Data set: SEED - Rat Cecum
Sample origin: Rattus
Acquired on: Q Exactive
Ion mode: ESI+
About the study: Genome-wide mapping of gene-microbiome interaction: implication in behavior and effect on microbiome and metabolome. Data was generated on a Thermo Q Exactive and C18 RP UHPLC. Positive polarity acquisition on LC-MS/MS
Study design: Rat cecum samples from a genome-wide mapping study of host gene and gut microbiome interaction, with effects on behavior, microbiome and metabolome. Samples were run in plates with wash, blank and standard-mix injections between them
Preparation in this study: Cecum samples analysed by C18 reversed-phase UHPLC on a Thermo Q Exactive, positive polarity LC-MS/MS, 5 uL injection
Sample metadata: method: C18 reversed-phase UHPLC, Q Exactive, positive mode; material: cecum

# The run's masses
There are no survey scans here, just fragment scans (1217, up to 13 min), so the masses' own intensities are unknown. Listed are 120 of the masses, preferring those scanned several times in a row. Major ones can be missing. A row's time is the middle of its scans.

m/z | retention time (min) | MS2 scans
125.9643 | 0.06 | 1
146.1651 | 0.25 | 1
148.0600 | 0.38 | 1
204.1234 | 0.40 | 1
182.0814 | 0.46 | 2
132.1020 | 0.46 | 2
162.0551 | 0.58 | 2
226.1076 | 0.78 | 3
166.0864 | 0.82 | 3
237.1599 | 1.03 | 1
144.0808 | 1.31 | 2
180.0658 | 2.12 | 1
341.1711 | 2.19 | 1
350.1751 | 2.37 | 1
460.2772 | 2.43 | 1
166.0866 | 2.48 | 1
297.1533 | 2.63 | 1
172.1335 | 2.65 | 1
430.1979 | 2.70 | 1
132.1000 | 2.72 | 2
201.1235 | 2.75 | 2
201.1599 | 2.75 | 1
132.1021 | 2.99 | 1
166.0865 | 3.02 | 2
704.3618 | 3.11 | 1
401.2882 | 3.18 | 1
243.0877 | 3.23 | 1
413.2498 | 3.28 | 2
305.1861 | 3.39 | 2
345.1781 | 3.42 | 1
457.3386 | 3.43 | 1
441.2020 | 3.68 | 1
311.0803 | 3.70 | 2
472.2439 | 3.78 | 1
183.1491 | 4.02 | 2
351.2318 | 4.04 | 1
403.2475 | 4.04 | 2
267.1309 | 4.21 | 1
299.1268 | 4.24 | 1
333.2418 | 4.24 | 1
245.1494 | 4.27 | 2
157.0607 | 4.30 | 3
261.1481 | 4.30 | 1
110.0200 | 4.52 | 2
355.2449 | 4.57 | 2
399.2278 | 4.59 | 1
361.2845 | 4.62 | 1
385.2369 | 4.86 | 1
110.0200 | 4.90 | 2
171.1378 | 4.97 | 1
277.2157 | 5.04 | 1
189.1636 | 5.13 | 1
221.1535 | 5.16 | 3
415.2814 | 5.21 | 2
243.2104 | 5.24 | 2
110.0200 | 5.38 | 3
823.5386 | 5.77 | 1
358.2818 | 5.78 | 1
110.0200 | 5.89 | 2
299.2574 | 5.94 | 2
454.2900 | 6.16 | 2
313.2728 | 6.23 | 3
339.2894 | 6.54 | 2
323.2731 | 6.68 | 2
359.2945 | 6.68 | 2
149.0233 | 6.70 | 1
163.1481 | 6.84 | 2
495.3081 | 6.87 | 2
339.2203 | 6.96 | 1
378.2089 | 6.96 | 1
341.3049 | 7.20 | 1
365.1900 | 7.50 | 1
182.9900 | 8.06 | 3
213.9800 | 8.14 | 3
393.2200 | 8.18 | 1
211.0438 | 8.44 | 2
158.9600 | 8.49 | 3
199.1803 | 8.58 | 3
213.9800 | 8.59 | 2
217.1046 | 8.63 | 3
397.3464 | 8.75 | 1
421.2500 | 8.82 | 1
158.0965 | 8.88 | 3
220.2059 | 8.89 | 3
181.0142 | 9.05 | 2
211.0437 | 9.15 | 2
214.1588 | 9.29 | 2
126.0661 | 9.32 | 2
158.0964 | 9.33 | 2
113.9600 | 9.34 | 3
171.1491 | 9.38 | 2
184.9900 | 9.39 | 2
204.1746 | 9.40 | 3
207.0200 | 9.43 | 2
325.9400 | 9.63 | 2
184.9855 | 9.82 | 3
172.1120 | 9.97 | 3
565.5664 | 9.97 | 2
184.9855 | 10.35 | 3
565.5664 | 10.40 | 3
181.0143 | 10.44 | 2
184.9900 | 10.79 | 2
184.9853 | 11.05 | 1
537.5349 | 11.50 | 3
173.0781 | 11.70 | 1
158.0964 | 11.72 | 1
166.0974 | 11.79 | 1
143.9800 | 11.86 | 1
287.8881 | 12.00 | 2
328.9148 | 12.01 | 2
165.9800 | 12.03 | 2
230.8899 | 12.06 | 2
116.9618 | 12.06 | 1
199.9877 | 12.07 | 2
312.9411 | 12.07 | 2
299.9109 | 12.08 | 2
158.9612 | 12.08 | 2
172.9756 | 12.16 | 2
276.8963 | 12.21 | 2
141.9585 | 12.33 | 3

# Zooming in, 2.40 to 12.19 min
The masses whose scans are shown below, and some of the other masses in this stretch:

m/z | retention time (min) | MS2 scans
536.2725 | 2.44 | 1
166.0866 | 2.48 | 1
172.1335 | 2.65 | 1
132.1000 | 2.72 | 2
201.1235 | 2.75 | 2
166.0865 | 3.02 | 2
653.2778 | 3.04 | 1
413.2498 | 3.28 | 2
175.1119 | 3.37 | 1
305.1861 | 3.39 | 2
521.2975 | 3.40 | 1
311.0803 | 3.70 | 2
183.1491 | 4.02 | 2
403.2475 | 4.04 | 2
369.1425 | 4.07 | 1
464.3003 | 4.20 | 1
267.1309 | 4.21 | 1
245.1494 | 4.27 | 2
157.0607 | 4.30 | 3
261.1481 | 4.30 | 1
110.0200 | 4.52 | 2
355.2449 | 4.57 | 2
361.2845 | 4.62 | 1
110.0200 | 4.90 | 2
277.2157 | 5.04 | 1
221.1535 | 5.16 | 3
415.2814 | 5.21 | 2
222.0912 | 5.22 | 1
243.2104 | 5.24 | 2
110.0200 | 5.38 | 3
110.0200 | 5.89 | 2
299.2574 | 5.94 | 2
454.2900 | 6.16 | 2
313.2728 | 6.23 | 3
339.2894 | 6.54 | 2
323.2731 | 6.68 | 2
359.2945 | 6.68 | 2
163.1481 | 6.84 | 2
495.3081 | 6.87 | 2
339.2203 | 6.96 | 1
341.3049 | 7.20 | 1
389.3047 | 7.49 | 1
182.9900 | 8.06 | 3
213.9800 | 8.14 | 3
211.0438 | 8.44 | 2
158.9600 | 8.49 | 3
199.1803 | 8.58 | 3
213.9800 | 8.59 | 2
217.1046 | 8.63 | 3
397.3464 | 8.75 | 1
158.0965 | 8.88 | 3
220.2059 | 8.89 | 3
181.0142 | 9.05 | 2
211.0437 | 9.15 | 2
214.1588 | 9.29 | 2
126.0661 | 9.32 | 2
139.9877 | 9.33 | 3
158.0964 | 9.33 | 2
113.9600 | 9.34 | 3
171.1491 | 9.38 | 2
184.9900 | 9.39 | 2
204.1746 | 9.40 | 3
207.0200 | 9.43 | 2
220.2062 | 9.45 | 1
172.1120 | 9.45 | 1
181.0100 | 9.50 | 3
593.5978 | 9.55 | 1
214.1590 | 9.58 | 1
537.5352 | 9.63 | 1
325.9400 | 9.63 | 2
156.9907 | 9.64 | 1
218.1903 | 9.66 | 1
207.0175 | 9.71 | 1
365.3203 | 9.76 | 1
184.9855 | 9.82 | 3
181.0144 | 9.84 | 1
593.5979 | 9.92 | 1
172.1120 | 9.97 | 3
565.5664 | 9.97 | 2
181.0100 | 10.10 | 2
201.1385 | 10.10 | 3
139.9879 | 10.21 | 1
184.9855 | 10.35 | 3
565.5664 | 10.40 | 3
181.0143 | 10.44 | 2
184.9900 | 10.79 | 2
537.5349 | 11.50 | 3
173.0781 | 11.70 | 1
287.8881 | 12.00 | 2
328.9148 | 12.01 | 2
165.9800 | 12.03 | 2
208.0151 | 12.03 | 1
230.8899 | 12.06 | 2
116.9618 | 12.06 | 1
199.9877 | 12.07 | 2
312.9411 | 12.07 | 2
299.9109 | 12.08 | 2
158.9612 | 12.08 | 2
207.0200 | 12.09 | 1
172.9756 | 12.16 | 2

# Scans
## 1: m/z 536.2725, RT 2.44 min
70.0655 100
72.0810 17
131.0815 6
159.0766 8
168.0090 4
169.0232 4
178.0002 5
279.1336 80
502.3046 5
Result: Likely formula C25H37N5O8 ([M+H]+, ion C25H38N5O8+). Estimated probability 0.98. Class: Polypeptides.
Annotated peaks: 279.1336: C14H19N2O4+; 159.0766: C6H11N2O3+; 131.0815: C5H11N2O2+; 72.0810: C4H10N+; 70.0655: C4H8N+

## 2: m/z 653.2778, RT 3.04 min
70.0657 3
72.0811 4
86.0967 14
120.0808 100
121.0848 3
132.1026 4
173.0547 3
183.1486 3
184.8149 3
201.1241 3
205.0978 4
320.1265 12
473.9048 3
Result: Likely formula C28H40N6O12 ([M+H]+, ion C28H41N6O12+). Estimated probability 0.95.
Annotated peaks: 205.0978: C11H13N2O2+; 120.0808: C8H10N+; 86.0967: C5H12N+

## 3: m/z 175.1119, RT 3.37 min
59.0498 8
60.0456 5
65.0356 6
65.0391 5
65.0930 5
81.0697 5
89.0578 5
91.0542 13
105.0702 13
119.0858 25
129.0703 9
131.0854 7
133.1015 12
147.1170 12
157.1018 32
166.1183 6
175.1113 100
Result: Composition C12H15O+; not identified further. Estimated probability 1.00.
Annotated peaks: 175.1113: C12H15O+ (precursor); 157.1018: C12H13+; 147.1170: C11H15+; 133.1015: C10H13+; 131.0854: C10H11+; 129.0703: C10H9+; 119.0858: C9H11+; 105.0702: C8H9+; 91.0542: C7H7+; 81.0697: C6H9+; 65.0391: C5H5+; 59.0498: C3H7O+

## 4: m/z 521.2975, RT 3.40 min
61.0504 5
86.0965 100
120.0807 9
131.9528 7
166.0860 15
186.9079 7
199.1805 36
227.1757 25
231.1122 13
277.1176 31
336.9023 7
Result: Likely formula C26H40N4O7 ([M+H]+, ion C26H41N4O7+). Estimated probability 0.97.
Chance of each structure for C26H40N4O7 [M+H]+: CCC(C)C(N)C(=O)NC(C(=O)NC(CCC(=O)O)C(=O)NC(Cc1ccccc1)C(=O)O)C(C)CC (in silico) 0.11; CCC(C)C(N)C(=O)NC(CC(C)C)C(=O)NC(CCC(=O)O)C(=O)NC(Cc1ccccc1)C(=O)O (in silico) 0.04; CCC(C)C(NC(=O)C(N)CC(C)C)C(=O)NC(CCC(=O)O)C(=O)NC(Cc1ccccc1)C(=O)O (in silico) 0.04; none of these 0.81
Annotated peaks: 277.1176: C14H17N2O4+; 231.1122: C13H15N2O2+; 227.1757: C12H23N2O2+; 199.1805: C11H23N2O+; 166.0860: C9H12NO2+; 120.0807: C8H10N+; 86.0965: C5H12N+

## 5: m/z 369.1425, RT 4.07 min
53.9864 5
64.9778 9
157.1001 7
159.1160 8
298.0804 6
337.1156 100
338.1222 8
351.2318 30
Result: Neutral losses: CH4O to 337.1156. Fragments with one fitting formula: 159.1160 C12H15+.

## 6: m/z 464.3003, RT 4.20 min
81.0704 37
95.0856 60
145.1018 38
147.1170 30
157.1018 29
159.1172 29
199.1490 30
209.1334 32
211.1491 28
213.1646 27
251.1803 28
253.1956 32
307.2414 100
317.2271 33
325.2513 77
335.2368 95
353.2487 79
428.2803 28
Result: Likely formula C26H41NO6 ([M+H]+, ion C26H42NO6+). Estimated probability 0.96. Class: Steroids and steroid derivatives.
Chance of each structure for C26H41NO6 [M+H]+: CC(=CCC(=O)NCC(=O)O)C1CCC2C3C(O)C(O)C4CC(O)CCC4(C)C3CCC12C (in silico) 0.11; none of these 0.89
Annotated peaks: 428.2803: C26H38NO4+; 353.2487: C24H33O2+; 335.2368: C24H31O+; 325.2513: C23H33O+; 317.2271: C24H29+; 307.2414: C23H31+; 253.1956: C19H25+; 251.1803: C19H23+; 213.1646: C16H21+; 211.1491: C16H19+; 209.1334: C16H17+; 199.1490: C15H19+; 159.1172: C12H15+; 157.1018: C12H13+; 147.1170: C11H15+; 145.1018: C11H13+; 95.0856: C7H11+; 81.0704: C6H9+

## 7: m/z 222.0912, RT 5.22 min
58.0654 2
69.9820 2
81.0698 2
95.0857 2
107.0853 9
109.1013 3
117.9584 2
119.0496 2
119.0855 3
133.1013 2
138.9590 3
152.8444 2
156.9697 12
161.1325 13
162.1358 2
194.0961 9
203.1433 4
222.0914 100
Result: Neutral losses: CO to 194.0961. Fragments with one fitting formula: 109.1013 C8H13+, 95.0857 C7H11+, 81.0698 C6H9+, 58.0654 C3H8N+.

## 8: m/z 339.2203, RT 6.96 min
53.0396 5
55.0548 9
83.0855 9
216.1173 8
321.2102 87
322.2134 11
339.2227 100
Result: Neutral losses: H2O to 321.2102. Formula candidates: C17H31N4OS+ 0.55. The first would be C17H30N4OS as [M+H]+. Assuming C17H31N4OS+: assigned product ions: 321.2102 C17H29N4S+, 216.1173 C9H18N3OS+, 83.0855 C6H11+, 55.0548 C4H7+, 53.0396 C4H5+.

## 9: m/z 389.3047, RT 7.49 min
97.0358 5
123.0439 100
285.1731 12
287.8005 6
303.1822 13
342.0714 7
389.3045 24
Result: Ion formula probably C25H41O3+. Estimated probability 0.73.
Annotated peaks: 389.3045: C25H41O3+ (precursor); 123.0439: C7H7O2+

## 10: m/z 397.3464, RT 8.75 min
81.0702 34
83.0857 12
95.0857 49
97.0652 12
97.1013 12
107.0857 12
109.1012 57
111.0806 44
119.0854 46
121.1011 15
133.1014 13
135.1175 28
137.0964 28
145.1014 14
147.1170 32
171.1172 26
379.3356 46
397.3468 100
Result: Composition C28H45O+; not identified further. Estimated probability 1.00.
Annotated peaks: 397.3468: C28H45O+ (precursor); 379.3356: C28H43+; 171.1172: C13H15+; 147.1170: C11H15+; 145.1014: C11H13+; 137.0964: C9H13O+; 135.1175: C10H15+; 133.1014: C10H13+; 121.1011: C9H13+; 119.0854: C9H11+; 111.0806: C7H11O+; 109.1012: C8H13+; 107.0857: C8H11+; 97.1013: C7H13+; 97.0652: C6H9O+; 95.0857: C7H11+; 83.0857: C6H11+; 81.0702: C6H9+

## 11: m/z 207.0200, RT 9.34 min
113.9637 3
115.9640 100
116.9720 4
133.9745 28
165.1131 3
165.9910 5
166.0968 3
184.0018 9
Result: Reads as inorganic or metal-containing ion. A better scan would help confirm this. Estimated probability 0.76.

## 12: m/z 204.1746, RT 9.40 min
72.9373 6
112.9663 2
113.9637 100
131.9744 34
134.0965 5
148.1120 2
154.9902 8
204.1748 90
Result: Ion formula probably C14H22N+. A better scan would help confirm this. Much of the strong signal is not assigned to this ion.

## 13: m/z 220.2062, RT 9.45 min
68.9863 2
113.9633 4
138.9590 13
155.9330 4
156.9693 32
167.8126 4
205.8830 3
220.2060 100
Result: Reads as inorganic or metal-containing ion. Estimated probability 0.80.

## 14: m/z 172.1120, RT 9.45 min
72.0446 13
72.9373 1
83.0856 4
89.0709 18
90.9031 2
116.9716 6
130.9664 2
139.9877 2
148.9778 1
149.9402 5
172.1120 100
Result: Ion formula probably C12H14N+. Another ion of the same compound would help confirm this.

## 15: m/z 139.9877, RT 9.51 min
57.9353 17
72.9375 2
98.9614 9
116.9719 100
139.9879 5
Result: Reads as inorganic or metal-containing ion. Estimated probability 0.80.

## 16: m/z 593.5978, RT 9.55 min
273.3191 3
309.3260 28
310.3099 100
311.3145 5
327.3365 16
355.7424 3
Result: Likely CCCCCCCCCCCCCCCCCC(=O)NCCNC(=O)CCCCCCCCCCCCCCCCC or a close isomer (C38H76N2O2, [M+H]+). Estimated probability 0.75.
Annotated peaks: 327.3365: C20H43N2O+; 310.3099: C20H40NO+; 309.3260: C20H41N2+

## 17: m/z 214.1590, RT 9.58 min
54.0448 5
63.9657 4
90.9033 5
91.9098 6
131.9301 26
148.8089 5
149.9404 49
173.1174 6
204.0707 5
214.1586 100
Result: Reads as inorganic or metal-containing ion. Estimated probability 0.80.

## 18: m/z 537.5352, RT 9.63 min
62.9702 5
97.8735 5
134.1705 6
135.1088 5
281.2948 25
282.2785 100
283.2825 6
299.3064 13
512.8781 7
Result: [M+H]+ of C34H68N2O2; a weak lead is N-[2-(hexadecanoylamino)ethyl]hexadecanamide, CCCCCCCCCCCCCCCC(=O)NCCNC(=O)CCCCCCCCCCCCCCC or something close to it. Estimated probability 0.67.
Annotated peaks: 299.3064: C18H39N2O+; 282.2785: C18H36NO+; 281.2948: C18H37N2+

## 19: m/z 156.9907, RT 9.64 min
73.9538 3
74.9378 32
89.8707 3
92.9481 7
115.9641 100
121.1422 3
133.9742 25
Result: Reads as inorganic or metal-containing ion. Estimated probability 0.80.

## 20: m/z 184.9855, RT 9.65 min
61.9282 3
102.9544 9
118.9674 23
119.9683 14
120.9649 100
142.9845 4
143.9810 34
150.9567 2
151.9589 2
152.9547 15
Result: Reads as inorganic or metal-containing ion. Estimated probability 0.80.

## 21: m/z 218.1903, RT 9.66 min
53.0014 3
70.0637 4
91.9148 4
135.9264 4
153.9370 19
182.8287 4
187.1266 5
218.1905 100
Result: Ion formula probably C15H24N+.

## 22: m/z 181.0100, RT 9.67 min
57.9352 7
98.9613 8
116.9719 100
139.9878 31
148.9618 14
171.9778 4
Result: Reads as inorganic or metal-containing ion. Estimated probability 0.80.

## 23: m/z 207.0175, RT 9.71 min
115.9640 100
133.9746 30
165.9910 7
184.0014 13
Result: Reads as inorganic or metal-containing ion. Estimated probability 0.80.

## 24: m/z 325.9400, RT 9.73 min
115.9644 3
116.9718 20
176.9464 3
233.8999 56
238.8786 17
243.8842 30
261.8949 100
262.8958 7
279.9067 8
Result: Reads as inorganic or metal-containing ion. Estimated probability 0.80.

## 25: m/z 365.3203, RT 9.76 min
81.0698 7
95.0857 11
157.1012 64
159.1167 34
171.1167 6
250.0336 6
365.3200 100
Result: Ion formula probably C27H41+. A better scan would help confirm this. Estimated probability 0.76.
Annotated peaks: 365.3200: C27H41+ (precursor); 171.1167: C13H15+; 159.1167: C12H15+; 157.1012: C12H13+; 95.0857: C7H11+; 81.0698: C6H9+

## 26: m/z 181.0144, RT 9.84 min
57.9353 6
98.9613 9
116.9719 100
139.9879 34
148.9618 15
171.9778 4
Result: Reads as inorganic or metal-containing ion. Estimated probability 0.80.

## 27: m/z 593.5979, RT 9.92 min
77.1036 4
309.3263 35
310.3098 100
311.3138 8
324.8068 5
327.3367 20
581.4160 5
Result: Likely CCCCCCCCCCCCCCCCCC(=O)NCCNC(=O)CCCCCCCCCCCCCCCCC or a close isomer (C38H76N2O2, [M+H]+). Estimated probability 0.75.
Annotated peaks: 327.3367: C20H43N2O+; 310.3098: C20H40NO+; 309.3263: C20H41N2+

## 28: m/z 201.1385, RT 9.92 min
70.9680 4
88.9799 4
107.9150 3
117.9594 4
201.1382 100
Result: Composition C13H17N2+; not identified further. A better scan would help confirm this.

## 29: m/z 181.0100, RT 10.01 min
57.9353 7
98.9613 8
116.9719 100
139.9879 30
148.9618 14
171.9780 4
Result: Reads as inorganic or metal-containing ion. Estimated probability 0.80.

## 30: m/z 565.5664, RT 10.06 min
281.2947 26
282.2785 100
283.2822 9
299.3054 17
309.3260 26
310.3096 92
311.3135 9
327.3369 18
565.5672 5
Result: Likely N-[2-(hexadecanoylamino)ethyl]octadecanamide, CCCCCCCCCCCCCCCCCC(=O)NCCNC(=O)CCCCCCCCCCCCCCC or a close isomer (C36H72N2O2, [M+H]+). Estimated probability 0.73.
Annotated peaks: 565.5672: C36H73N2O2+ (precursor); 327.3369: C20H43N2O+; 310.3096: C20H40NO+; 309.3260: C20H41N2+; 299.3054: C18H39N2O+; 282.2785: C18H36NO+; 281.2947: C18H37N2+

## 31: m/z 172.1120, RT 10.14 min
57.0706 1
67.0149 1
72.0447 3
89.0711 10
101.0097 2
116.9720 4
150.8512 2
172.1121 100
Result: Ion formula probably C12H14N+. A better scan would help confirm this.

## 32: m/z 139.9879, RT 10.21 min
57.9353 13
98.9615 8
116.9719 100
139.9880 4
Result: Reads as inorganic or metal-containing ion. Estimated probability 0.80.

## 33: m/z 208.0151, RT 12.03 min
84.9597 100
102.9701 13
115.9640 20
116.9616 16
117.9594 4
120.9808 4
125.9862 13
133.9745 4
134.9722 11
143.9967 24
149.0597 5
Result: Reads as inorganic or metal-containing ion. Estimated probability 0.80.

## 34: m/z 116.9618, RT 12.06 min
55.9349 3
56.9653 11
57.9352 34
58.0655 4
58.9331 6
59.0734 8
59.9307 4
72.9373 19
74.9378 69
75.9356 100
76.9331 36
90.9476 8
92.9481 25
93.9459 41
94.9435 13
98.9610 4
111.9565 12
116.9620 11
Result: Reads as inorganic or metal-containing ion. Estimated probability 0.80.

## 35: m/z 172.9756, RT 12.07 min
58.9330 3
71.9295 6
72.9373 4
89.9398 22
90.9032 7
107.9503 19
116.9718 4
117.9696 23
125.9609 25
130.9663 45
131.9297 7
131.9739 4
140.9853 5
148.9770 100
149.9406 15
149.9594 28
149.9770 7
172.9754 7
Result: Reads as inorganic or metal-containing ion. Estimated probability 0.80.

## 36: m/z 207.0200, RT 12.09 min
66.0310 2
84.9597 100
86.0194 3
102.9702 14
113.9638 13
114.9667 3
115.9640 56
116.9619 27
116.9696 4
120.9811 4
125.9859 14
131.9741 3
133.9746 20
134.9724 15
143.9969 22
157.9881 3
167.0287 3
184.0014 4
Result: Reads as inorganic or metal-containing ion. Estimated probability 0.80.

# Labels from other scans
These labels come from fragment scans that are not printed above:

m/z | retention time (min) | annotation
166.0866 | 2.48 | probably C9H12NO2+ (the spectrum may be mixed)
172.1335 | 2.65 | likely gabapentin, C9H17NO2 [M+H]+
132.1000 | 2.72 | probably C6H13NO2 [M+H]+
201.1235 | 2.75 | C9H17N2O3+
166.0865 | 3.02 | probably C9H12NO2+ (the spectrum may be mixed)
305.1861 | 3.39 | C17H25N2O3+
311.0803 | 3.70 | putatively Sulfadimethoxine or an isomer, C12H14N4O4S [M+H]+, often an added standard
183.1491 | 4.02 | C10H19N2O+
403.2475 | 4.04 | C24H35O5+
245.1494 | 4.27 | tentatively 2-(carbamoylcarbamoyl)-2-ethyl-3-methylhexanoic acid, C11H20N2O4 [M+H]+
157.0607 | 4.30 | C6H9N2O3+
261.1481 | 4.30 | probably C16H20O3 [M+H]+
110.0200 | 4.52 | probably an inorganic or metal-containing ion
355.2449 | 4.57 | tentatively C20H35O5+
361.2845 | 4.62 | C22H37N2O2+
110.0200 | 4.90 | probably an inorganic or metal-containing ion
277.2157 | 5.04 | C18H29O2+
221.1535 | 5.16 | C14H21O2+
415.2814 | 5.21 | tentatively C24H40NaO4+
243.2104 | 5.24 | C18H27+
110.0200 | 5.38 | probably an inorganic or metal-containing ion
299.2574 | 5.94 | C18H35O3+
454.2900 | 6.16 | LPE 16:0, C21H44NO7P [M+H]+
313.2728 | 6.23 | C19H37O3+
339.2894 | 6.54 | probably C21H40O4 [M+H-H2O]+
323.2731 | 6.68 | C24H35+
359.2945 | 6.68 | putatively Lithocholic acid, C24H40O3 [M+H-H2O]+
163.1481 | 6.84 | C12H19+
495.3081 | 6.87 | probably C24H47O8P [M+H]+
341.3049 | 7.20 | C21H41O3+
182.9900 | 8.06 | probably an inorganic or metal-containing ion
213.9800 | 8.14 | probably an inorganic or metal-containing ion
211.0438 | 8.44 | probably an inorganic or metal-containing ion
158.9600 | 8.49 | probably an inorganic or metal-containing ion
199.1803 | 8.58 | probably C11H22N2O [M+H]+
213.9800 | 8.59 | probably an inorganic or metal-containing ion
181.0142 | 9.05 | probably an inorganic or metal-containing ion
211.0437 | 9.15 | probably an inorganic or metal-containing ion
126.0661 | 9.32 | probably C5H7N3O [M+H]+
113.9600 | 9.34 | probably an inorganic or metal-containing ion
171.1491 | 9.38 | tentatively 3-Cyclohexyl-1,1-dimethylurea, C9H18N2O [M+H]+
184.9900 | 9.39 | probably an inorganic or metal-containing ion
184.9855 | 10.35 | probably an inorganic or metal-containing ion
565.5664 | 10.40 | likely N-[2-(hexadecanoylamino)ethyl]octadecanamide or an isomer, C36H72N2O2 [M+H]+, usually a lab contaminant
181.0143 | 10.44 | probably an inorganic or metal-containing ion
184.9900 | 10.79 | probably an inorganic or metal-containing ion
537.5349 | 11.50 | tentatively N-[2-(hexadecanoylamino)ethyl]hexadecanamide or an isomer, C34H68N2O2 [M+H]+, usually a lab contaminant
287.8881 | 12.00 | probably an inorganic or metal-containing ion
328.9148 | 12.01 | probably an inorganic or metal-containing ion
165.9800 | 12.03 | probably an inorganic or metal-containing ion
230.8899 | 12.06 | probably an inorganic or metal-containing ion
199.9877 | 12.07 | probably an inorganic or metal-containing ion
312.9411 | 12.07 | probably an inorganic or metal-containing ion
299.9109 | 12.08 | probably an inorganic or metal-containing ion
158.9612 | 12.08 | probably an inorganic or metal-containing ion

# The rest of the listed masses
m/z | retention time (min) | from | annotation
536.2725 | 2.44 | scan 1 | probably C25H37N5O8 [M+H]+
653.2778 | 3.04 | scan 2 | probably C28H40N6O12 [M+H]+
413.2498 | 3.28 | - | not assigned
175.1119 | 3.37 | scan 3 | C12H15O+
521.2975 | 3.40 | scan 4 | probably C26H40N4O7 [M+H]+
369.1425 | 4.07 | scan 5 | not assigned
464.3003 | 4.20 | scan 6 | probably C26H41NO6 [M+H]+
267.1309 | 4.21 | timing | probably [M+Na]+ of the molecule that gives 245.1494 (C11H20N2O4)
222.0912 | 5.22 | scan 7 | not assigned
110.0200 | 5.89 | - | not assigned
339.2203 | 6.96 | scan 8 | not assigned
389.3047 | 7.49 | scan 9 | tentatively C25H41O3+
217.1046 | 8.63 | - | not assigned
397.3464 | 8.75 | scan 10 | C28H45O+
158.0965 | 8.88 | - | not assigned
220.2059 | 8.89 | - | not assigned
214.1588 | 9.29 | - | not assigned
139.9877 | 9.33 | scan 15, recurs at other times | probably an inorganic or metal-containing ion (perhaps background, or a peak's tail)
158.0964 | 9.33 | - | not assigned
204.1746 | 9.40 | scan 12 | tentatively C14H22N+ (the spectrum may be mixed)
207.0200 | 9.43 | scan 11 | probably an inorganic or metal-containing ion
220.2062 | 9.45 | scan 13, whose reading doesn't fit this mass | not assigned
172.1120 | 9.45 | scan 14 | tentatively C12H14N+
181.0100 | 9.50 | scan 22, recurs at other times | probably an inorganic or metal-containing ion (perhaps background, or a peak's tail)
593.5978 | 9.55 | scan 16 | likely CCCCCCCCCCCCCCCCCC(=O)NCCNC(=O)CCCCCCCCCCCCCCCCC or an isomer, C38H76N2O2 [M+H]+, usually a lab contaminant
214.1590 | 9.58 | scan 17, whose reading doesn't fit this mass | not assigned
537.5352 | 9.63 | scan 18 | tentatively N-[2-(hexadecanoylamino)ethyl]hexadecanamide or an isomer, C34H68N2O2 [M+H]+, usually a lab contaminant
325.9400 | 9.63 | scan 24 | probably an inorganic or metal-containing ion
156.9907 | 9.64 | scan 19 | probably an inorganic or metal-containing ion
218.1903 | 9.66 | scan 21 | tentatively C15H24N+
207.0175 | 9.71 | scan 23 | probably an inorganic or metal-containing ion
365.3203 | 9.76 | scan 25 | tentatively C27H41+
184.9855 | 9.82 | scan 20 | probably an inorganic or metal-containing ion
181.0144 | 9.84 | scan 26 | probably an inorganic or metal-containing ion
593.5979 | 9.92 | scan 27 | likely CCCCCCCCCCCCCCCCCC(=O)NCCNC(=O)CCCCCCCCCCCCCCCCC or an isomer, C38H76N2O2 [M+H]+, usually a lab contaminant
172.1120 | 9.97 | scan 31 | tentatively C12H14N+
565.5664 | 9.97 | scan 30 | likely N-[2-(hexadecanoylamino)ethyl]octadecanamide or an isomer, C36H72N2O2 [M+H]+, usually a lab contaminant
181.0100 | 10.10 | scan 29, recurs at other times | probably an inorganic or metal-containing ion (perhaps background, or a peak's tail)
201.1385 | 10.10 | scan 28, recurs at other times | probably C13H17N2+ (perhaps background, or a peak's tail)
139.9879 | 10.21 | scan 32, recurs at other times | probably an inorganic or metal-containing ion (perhaps background, or a peak's tail)
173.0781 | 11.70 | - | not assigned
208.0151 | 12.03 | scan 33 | probably an inorganic or metal-containing ion
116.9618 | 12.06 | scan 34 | probably an inorganic or metal-containing ion
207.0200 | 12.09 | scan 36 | probably an inorganic or metal-containing ion
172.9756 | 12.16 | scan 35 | probably an inorganic or metal-containing ion

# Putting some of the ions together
- At 4.27 min, 2 masses probably come from one molecule, tentatively 2-(carbamoylcarbamoyl)-2-ethyl-3-methylhexanoic acid (C11H20N2O4): 245.1494 [M+H]+ and 267.1309 [M+Na]+.